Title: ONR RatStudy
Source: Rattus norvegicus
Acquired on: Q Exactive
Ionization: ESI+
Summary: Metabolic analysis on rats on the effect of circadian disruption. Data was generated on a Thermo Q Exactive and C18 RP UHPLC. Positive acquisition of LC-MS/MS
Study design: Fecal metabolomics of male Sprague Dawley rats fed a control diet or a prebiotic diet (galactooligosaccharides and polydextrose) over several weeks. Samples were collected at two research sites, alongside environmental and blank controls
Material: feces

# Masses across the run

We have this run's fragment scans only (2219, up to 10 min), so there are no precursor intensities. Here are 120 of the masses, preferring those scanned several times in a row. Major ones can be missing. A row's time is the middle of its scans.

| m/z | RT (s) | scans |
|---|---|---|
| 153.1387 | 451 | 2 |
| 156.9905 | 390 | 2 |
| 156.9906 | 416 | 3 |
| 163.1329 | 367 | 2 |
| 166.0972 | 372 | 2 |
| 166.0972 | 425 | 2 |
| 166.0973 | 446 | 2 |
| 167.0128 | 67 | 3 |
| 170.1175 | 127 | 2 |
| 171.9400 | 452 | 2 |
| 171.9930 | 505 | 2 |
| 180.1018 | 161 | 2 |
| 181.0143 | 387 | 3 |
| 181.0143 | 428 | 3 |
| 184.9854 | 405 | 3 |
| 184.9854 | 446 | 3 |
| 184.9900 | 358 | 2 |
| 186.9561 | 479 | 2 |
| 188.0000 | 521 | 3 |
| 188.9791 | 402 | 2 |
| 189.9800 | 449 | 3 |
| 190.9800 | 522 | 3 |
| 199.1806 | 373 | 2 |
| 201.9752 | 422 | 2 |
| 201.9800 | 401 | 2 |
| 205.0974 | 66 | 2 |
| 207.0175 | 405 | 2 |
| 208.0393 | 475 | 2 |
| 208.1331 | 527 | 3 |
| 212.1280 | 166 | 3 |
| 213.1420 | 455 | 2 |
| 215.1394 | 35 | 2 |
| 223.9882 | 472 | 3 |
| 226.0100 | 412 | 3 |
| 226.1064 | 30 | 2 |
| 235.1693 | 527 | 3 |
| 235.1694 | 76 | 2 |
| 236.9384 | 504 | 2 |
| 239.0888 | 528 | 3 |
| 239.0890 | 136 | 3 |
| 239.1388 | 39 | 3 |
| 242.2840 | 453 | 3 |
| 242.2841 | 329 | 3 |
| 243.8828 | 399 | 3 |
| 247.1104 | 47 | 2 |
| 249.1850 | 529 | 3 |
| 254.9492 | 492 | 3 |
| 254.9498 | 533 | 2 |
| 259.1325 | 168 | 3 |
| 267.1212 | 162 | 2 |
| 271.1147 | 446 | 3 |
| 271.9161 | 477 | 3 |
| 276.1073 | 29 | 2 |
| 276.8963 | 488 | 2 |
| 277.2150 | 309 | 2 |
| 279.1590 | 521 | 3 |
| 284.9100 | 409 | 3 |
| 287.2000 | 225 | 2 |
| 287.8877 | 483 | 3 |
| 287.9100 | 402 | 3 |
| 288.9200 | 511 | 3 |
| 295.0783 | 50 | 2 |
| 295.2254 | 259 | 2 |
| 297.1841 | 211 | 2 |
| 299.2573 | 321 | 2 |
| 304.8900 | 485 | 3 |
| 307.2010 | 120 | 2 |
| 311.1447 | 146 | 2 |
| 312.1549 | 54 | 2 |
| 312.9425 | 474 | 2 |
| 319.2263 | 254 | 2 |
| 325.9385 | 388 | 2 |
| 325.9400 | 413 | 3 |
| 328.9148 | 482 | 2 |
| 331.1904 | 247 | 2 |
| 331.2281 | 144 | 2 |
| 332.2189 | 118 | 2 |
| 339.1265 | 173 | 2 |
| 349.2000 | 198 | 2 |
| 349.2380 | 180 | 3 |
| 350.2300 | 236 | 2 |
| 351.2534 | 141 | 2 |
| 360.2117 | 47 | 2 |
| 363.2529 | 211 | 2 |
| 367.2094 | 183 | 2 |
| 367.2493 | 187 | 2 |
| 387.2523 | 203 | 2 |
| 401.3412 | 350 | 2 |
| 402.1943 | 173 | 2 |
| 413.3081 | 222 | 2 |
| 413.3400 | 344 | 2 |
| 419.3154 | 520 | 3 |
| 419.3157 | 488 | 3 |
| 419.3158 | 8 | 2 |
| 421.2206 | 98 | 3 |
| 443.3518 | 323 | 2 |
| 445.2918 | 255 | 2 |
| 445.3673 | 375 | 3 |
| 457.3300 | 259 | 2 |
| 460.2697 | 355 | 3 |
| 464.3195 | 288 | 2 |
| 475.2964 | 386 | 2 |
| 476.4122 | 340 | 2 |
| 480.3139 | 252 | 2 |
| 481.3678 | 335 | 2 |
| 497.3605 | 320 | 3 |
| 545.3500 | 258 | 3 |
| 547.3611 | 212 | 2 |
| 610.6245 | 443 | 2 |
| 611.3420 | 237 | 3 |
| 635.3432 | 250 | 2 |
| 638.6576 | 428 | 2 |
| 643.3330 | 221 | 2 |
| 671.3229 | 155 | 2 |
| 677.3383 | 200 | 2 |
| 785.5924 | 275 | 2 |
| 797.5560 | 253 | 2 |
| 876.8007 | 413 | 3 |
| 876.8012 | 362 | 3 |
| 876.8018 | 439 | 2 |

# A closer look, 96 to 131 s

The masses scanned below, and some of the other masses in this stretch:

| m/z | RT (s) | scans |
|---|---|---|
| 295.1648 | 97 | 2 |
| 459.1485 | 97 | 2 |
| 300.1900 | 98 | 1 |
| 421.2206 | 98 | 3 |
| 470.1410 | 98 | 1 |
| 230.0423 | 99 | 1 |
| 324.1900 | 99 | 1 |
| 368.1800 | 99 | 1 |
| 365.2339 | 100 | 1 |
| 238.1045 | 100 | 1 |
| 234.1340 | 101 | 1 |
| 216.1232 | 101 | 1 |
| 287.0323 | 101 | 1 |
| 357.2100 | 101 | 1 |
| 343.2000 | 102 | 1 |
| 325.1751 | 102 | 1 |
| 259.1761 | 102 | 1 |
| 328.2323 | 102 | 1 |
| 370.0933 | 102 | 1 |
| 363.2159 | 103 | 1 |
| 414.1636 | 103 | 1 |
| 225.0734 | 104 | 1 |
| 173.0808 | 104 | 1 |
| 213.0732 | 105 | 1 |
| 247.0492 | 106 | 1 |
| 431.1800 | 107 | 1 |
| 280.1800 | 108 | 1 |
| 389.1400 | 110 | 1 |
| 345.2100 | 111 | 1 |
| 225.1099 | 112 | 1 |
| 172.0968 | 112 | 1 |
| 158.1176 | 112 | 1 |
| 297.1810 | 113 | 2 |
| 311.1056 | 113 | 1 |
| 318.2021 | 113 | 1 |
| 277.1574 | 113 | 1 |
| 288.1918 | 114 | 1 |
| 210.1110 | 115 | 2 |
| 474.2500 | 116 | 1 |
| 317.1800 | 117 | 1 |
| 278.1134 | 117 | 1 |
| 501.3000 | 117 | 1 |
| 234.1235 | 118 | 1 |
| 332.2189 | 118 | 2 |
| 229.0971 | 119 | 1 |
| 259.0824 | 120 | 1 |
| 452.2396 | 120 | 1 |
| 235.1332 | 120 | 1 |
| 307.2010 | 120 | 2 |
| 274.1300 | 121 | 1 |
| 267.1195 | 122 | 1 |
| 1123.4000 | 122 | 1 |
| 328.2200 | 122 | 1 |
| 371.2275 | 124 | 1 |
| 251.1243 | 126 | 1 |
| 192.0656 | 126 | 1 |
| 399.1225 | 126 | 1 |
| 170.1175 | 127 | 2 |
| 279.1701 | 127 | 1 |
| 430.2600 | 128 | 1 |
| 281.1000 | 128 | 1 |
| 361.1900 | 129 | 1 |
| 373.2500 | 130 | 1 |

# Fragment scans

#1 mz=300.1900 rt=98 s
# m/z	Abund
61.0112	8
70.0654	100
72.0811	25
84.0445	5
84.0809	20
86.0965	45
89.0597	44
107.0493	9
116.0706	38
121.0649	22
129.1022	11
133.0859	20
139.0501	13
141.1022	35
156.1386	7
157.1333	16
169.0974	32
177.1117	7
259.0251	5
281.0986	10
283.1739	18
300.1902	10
Likely formula C14H25N3O4 ([M+H]+, ion C14H26N3O4+). Estimated probability 0.96.
Fragment ions:
m/z 300.1902 precursor
m/z 169.0974 C8H13N2O2+
m/z 157.1333 C8H17N2O+
m/z 156.1386 C9H18NO+
m/z 141.1022 C7H13N2O+
m/z 139.0501 C6H7N2O2+
m/z 129.1022 C6H13N2O+
m/z 121.0649 C8H9O+
m/z 116.0706 C5H10NO2+
m/z 107.0493 C7H7O+
m/z 86.0965 C5H12N+
m/z 84.0809 C5H10N+
m/z 84.0445 C4H6NO+
m/z 72.0811 C4H10N+
m/z 70.0654 C4H8N+
Ranked candidates for C14H25N3O4 [M+H]+:
Ala-Ile-Pro, CCC(C)C(NC(=O)C(C)N)C(=O)N1CCCC1C(=O)O, p=0.20
Ala-Leu-Pro, CC(C)CC(NC(=O)C(C)N)C(=O)N1CCCC1C(=O)O, p=0.07
not listed, p=0.73

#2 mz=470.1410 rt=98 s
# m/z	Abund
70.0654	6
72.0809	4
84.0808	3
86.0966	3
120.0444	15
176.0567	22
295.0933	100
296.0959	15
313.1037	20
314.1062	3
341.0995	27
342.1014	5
Likely formula C20H19N7O7 ([M+H]+, ion C20H20N7O7+). Estimated probability 0.99.
Fragment ions:
m/z 341.0995 C15H13N6O4+
m/z 176.0567 C7H6N5O+
m/z 120.0444 C7H6NO+
m/z 70.0654 C4H8N+
Ranked candidates for C20H19N7O7 [M+H]+:
N=c1nc(O)c2nc(CN(C=O)c3ccc(C(=O)NC(CCC(=O)O)C(=O)O)cc3)cnc2[nH]1, p=0.45
not listed, p=0.55

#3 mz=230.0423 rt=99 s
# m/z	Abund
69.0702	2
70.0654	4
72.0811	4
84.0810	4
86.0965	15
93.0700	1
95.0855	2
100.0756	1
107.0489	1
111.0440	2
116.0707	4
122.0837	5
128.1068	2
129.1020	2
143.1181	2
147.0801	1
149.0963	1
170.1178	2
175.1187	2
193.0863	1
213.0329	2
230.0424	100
Tentative composition C10H9NNaO4+. This ion alone may not settle the call.

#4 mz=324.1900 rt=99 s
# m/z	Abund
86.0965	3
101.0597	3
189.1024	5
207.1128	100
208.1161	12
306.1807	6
Tentative composition C16H26N3O4+. Estimated probability 0.79.
Fragment ions:
m/z 306.1807 C16H24N3O3+ (loss of H2O)
m/z 207.1128 C11H15N2O2+
m/z 189.1024 C11H13N2O+

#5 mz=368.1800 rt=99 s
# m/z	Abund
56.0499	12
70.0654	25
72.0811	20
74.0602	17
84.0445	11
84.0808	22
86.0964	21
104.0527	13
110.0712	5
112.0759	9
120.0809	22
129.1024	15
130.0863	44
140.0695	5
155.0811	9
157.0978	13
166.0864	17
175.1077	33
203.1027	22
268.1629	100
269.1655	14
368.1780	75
Small ions: 120.0809 C8H10N+, 112.0759 C6H10NO+, 86.0964 C5H12N+, 84.0808 C5H10N+, 84.0445 C4H6NO+, 74.0602 C3H8NO+, 72.0811 C4H10N+, 70.0654 C4H8N+, 56.0499 C3H6N+. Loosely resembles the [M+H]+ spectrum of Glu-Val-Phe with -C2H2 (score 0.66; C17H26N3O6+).

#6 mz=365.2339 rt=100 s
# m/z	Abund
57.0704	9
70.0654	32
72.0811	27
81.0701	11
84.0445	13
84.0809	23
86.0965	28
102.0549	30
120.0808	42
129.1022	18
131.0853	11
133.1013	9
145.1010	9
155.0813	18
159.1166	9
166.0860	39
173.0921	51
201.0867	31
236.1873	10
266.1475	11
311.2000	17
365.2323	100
Small ions: 159.1166 C12H15+, 145.1010 C11H13+, 133.1013 C10H13+, 131.0853 C10H11+, 120.0808 C8H10N+, 102.0549 C4H8NO2+, 86.0965 C5H12N+, 84.0809 C5H10N+, 84.0445 C4H6NO+, 81.0701 C6H9+, 72.0811 C4H10N+, 70.0654 C4H8N+, 57.0704 C4H9+.

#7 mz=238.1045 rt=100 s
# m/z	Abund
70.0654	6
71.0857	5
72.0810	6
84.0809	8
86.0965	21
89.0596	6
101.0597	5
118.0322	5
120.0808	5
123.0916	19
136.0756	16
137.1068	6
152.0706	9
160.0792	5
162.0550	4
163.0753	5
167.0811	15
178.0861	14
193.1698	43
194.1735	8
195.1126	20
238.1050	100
Tentative composition C10H17NNaO4+. This ion alone may not settle the call.

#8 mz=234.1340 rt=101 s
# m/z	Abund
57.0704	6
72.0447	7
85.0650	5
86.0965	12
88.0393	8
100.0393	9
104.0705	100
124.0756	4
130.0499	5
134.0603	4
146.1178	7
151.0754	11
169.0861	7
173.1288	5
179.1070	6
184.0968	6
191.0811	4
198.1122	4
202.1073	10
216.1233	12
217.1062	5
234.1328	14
Tentatively Methyl pantothenate, COC(=O)CCNC(=O)C(O)C(C)(C)CO (C10H19NO5, [M+H]+). Estimated probability 0.56. Class: Carboxylic acids and derivatives.
Fragment ions:
m/z 234.1328 precursor
m/z 217.1062 C10H17O5+ (loss of NH3)
m/z 216.1233 C10H18NO4+ (loss of H2O)
m/z 202.1073 C9H16NO4+ (loss of CH4O)
m/z 198.1122 C10H16NO3+ (loss of 2 H2O)
m/z 184.0968 C9H14NO3+
m/z 169.0861 C9H13O3+
m/z 151.0754 C9H11O2+
m/z 146.1178 C7H16NO2+ (loss of C3H4O3)
m/z 134.0603 C8H8NO+
m/z 130.0499 C5H8NO3+
m/z 104.0705 C4H10NO2+
m/z 100.0393 C4H6NO2+
m/z 88.0393 C3H6NO2+
m/z 86.0965 C5H12N+
m/z 85.0650 C5H9O+
m/z 72.0447 C3H6NO+
m/z 57.0704 C4H9+
Ranked candidates for C10H19NO5 [M+H]+:
Methyl pantothenate, COC(=O)CCNC(=O)C(O)C(C)(C)CO, p=0.56
not listed, p=0.44

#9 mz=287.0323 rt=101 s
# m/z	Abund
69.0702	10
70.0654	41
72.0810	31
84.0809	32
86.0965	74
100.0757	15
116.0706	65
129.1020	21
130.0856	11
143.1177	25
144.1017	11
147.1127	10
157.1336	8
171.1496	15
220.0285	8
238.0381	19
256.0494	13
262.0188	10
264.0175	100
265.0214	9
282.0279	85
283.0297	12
Small ions: 86.0965 C5H12N+, 84.0809 C5H10N+, 72.0810 C4H10N+, 70.0654 C4H8N+, 69.0702 C5H9+.

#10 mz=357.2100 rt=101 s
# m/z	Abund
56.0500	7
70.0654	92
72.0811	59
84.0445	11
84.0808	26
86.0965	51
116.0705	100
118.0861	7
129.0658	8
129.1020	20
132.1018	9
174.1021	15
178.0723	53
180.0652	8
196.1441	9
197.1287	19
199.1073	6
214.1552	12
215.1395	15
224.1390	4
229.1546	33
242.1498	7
Small ions: 174.1021 C10H12N3+, 129.0658 C5H9N2O2+, 118.0861 C5H12NO2+, 116.0705 C5H10NO2+, 86.0965 C5H12N+, 84.0808 C5H10N+, 84.0445 C4H6NO+, 72.0811 C4H10N+, 70.0654 C4H8N+, 56.0500 C3H6N+.

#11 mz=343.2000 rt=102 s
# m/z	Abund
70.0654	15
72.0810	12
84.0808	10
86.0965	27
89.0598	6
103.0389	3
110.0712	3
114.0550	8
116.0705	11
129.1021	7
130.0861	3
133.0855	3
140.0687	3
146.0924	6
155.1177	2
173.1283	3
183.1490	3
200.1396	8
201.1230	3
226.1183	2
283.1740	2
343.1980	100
Small ions: 116.0705 C5H10NO2+, 114.0550 C5H8NO2+, 103.0389 C4H7O3+, 89.0598 C4H9O2+, 86.0965 C5H12N+, 84.0808 C5H10N+, 72.0810 C4H10N+, 70.0654 C4H8N+. Formula candidates: C20H27N2O3+, score 0.11.

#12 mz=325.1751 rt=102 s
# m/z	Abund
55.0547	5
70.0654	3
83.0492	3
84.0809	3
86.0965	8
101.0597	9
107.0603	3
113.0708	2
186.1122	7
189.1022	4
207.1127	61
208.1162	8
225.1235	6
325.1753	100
The ion is C16H25N2O5+. This scan alone may not settle the call. Estimated probability 0.94.
Fragment ions:
m/z 325.1753 precursor
m/z 225.1235 C11H17N2O3+
m/z 207.1127 C11H15N2O2+
m/z 189.1022 C11H13N2O+
m/z 186.1122 C9H16NO3+
m/z 107.0603 C6H7N2+
m/z 101.0597 C5H9O2+
m/z 86.0965 C5H12N+
m/z 84.0809 C5H10N+
m/z 83.0492 C5H7O+
m/z 70.0654 C4H8N+
m/z 55.0547 C4H7+

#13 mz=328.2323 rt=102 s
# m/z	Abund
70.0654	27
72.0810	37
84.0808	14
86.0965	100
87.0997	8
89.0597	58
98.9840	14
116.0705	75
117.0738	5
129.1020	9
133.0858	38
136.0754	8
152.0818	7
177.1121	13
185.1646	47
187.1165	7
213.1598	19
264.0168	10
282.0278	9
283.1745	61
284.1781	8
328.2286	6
Tentative composition C14H34NO7+. Estimated probability 0.70.
Fragment ions:
m/z 283.1745 C12H27O7+ (loss of C2H7N)
m/z 177.1121 C8H17O4+
m/z 133.0858 C6H13O3+
m/z 89.0597 C4H9O2+

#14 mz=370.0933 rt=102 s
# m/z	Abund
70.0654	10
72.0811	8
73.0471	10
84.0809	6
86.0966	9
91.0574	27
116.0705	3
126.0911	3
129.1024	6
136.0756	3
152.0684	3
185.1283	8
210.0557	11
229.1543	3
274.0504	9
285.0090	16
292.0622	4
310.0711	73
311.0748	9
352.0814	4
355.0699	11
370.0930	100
Precursor loses C2H4O2 to 310.0711. Small ions: 86.0966 C5H12N+, 84.0809 C5H10N+, 72.0811 C4H10N+, 70.0654 C4H8N+. Formula candidates: C14H21NNaO7S+, score 0.14.

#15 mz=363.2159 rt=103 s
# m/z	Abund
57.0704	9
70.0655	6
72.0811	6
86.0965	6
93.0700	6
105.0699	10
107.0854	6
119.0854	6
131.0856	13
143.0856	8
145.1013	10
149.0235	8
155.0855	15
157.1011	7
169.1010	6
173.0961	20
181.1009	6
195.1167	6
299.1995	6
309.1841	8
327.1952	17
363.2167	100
Precursor loses 2 H2O to 327.1952, 3 H2O to 309.1841, CH2O2 + H2O to 299.1995. Small ions: 169.1010 C13H13+, 157.1011 C12H13+, 155.0855 C12H11+, 145.1013 C11H13+, 143.0856 C11H11+, 131.0856 C10H11+, 119.0854 C9H11+, 107.0854 C8H11+, 105.0699 C8H9+, 93.0700 C7H9+, 86.0965 C5H12N+, 72.0811 C4H10N+, 70.0655 C4H8N+, 57.0704 C4H9+.

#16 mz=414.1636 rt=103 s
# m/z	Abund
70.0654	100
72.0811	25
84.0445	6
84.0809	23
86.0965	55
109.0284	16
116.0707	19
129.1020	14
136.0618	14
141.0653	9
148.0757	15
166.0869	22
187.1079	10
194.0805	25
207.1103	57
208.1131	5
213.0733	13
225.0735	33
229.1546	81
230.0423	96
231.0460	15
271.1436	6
[M+Na]+ of C19H25N3O6; a weak lead is Phe-Glu-Pro, NC(Cc1ccccc1)C(=O)NC(CCC(=O)O)C(=O)N1CCCC1C(=O)O or something close to it. This ion alone may not settle the call. Estimated probability 0.57.
Fragment ions:
m/z 271.1436 C16H19N2O2+
m/z 230.0423 C10H9NNaO4+
m/z 229.1546 C11H21N2O3+
m/z 225.0735 C9H14NaO5+
m/z 213.0733 C8H14NaO5+
m/z 207.1103 C9H16N2NaO2+
m/z 194.0805 C10H12NO3+
m/z 187.1079 C8H15N2O3+
m/z 166.0869 C9H12NO2+
m/z 148.0757 C9H10NO+
m/z 141.0653 C6H9N2O2+
m/z 129.1020 C6H13N2O+
m/z 116.0707 C5H10NO2+
m/z 109.0284 C6H5O2+
m/z 86.0965 C5H12N+
m/z 84.0809 C5H10N+
m/z 84.0445 C4H6NO+
m/z 72.0811 C4H10N+
m/z 70.0654 C4H8N+

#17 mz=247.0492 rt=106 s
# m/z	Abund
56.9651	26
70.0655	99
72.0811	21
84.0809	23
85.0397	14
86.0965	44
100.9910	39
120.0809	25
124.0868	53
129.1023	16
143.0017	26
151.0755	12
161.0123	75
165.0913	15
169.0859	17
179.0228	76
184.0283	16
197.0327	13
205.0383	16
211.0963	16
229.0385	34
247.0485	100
Precursor loses H2O to 229.0385, C2H2O to 205.0383, C6H10O4 to 100.9910. Formula candidates: C7H11N4O4S+, score 0.74. The first would be C7H10N4O4S as [M+H]+. Assuming C7H11N4O4S+: assigned product ions: 229.0385 C7H9N4O3S+, 205.0383 C5H9N4O3S+, 124.0868 C6H10N3+, 85.0397 C3H5N2O+, 84.0809 C5H10N+, 72.0811 C4H10N+, 70.0655 C4H8N+.

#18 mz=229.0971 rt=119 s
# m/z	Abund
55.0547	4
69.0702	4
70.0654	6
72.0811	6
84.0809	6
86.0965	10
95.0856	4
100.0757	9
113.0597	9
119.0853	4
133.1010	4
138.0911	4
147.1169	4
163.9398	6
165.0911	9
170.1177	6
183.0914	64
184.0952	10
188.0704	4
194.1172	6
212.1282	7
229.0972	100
Tentative composition C13H13N2O2+. Estimated probability 0.88.
Fragment ions:
m/z 229.0972 precursor
m/z 188.0704 C11H10NO2+ (loss of C2H3N)
m/z 183.0914 C12H11N2+ (loss of CH2O2)
m/z 133.1010 C10H13+ (loss of C3N2O2)
m/z 119.0853 C9H11+
m/z 113.0597 C6H9O2+
m/z 70.0654 C4H8N+
m/z 69.0702 C5H9+
m/z 55.0547 C4H7+

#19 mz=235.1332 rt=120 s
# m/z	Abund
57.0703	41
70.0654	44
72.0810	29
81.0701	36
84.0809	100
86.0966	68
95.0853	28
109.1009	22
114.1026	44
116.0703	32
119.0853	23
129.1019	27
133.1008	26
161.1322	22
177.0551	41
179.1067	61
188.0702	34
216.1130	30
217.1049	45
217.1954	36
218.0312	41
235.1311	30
Precursor loses C2H2O3 to 161.1322. Small ions: 161.1322 C12H17+, 133.1008 C10H13+, 119.0853 C9H11+, 109.1009 C8H13+, 95.0853 C7H11+, 86.0966 C5H12N+, 84.0809 C5H10N+, 81.0701 C6H9+, 72.0810 C4H10N+, 70.0654 C4H8N+, 57.0703 C4H9+.

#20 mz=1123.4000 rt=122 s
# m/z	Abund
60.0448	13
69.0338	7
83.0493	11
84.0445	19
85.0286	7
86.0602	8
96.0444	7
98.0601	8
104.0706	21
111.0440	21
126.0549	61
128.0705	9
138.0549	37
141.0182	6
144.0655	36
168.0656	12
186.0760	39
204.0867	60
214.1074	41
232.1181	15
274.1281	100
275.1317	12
Small ions: 144.0655 C6H10NO3+, 104.0706 C4H10NO2+, 86.0602 C4H8NO+, 85.0286 C4H5O2+, 84.0445 C4H6NO+, 69.0338 C4H5O+, 60.0448 C2H6NO+.

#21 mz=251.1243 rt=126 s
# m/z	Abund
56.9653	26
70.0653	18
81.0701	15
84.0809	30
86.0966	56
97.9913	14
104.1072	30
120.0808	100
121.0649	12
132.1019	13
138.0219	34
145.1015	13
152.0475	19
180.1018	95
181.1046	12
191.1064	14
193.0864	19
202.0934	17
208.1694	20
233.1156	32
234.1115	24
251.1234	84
Small ions: 104.1072 C5H14NO+, 86.0966 C5H12N+, 84.0809 C5H10N+, 81.0701 C6H9+, 70.0653 C4H8N+.

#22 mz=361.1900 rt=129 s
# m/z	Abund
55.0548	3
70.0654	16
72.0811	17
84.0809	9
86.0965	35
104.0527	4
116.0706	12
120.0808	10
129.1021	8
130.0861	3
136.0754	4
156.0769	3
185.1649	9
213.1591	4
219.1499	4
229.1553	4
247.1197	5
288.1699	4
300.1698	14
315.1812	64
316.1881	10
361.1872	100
The ion is C18H25N4O4+. Estimated probability 0.92.
Fragment ions:
m/z 361.1872 precursor
m/z 316.1881 C17H24N4O2+•
m/z 315.1812 C17H23N4O2+ (loss of CH2O2)
m/z 300.1698 C17H22N3O2+ (loss of CH3NO2)
m/z 288.1699 C16H22N3O2+ (loss of C2H3NO2)
m/z 247.1197 C12H15N4O2+
m/z 229.1553 C11H21N2O3+
m/z 219.1499 C13H19N2O+
m/z 213.1591 C11H21N2O2+
m/z 185.1649 C10H21N2O+
m/z 156.0769 C6H10N3O2+
m/z 136.0754 C8H10NO+
m/z 130.0861 C6H12NO2+
m/z 129.1021 C6H13N2O+
m/z 120.0808 C8H10N+
m/z 116.0706 C5H10NO2+
m/z 86.0965 C5H12N+
m/z 84.0809 C5H10N+
m/z 72.0811 C4H10N+
m/z 70.0654 C4H8N+
m/z 55.0548 C4H7+

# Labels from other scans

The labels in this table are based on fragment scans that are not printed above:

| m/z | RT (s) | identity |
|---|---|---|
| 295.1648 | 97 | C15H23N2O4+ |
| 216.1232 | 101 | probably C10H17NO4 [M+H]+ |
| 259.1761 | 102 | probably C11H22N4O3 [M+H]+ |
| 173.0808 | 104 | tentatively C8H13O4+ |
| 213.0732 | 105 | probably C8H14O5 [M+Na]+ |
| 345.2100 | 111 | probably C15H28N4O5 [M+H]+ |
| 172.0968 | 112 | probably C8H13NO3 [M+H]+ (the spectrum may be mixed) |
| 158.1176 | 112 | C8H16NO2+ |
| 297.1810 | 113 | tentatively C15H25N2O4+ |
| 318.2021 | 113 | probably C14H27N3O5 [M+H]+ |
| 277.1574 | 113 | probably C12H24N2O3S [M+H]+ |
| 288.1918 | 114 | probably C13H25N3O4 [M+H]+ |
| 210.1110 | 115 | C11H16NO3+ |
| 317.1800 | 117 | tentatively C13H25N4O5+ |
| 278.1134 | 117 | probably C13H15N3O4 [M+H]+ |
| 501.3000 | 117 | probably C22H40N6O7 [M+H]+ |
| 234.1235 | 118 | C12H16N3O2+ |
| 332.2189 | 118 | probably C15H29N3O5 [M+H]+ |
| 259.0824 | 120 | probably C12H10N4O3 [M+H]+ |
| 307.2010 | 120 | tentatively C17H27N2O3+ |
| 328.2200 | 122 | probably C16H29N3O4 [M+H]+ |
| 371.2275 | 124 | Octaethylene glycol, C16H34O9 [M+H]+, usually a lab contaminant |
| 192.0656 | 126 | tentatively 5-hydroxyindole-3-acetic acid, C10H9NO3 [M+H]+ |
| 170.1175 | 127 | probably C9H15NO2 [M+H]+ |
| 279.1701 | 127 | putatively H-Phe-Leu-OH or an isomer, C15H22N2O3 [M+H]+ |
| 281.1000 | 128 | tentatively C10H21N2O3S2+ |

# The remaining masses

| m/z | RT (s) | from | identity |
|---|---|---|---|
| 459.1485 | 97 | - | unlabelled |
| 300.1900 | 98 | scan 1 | probably C14H25N3O4 [M+H]+ |
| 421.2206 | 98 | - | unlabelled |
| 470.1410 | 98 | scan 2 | probably C20H19N7O7 [M+H]+ |
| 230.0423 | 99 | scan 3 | tentatively C10H9NNaO4+ |
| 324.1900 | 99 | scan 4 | tentatively C16H26N3O4+ |
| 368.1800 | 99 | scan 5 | unlabelled |
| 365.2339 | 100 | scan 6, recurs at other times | unlabelled (perhaps background, or a peak's tail) |
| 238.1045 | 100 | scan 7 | tentatively C10H17NNaO4+ |
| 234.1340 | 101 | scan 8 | tentatively Methyl pantothenate, C10H19NO5 [M+H]+ |
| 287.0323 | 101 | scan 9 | unlabelled |
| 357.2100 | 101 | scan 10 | unlabelled |
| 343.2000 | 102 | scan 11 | unlabelled |
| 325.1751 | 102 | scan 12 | probably C16H25N2O5+ |
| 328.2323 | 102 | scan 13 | tentatively C14H34NO7+, in a PEG-type series, so probably a contaminant |
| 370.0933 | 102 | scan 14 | unlabelled |
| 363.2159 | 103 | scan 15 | unlabelled |
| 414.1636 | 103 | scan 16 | tentatively Phe-Glu-Pro or an isomer, C19H25N3O6 [M+Na]+ |
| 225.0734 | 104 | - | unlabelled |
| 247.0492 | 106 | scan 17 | unlabelled |
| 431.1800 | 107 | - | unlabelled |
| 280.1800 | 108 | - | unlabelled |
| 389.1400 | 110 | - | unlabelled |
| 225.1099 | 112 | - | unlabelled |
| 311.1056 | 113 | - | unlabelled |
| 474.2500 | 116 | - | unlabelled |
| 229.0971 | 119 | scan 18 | tentatively C13H13N2O2+ |
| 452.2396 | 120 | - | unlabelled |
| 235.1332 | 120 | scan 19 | unlabelled |
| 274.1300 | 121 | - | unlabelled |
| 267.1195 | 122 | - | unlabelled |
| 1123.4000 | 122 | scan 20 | unlabelled |
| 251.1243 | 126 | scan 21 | unlabelled |
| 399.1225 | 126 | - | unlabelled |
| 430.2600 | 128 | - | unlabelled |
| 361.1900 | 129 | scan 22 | C18H25N4O4+ |
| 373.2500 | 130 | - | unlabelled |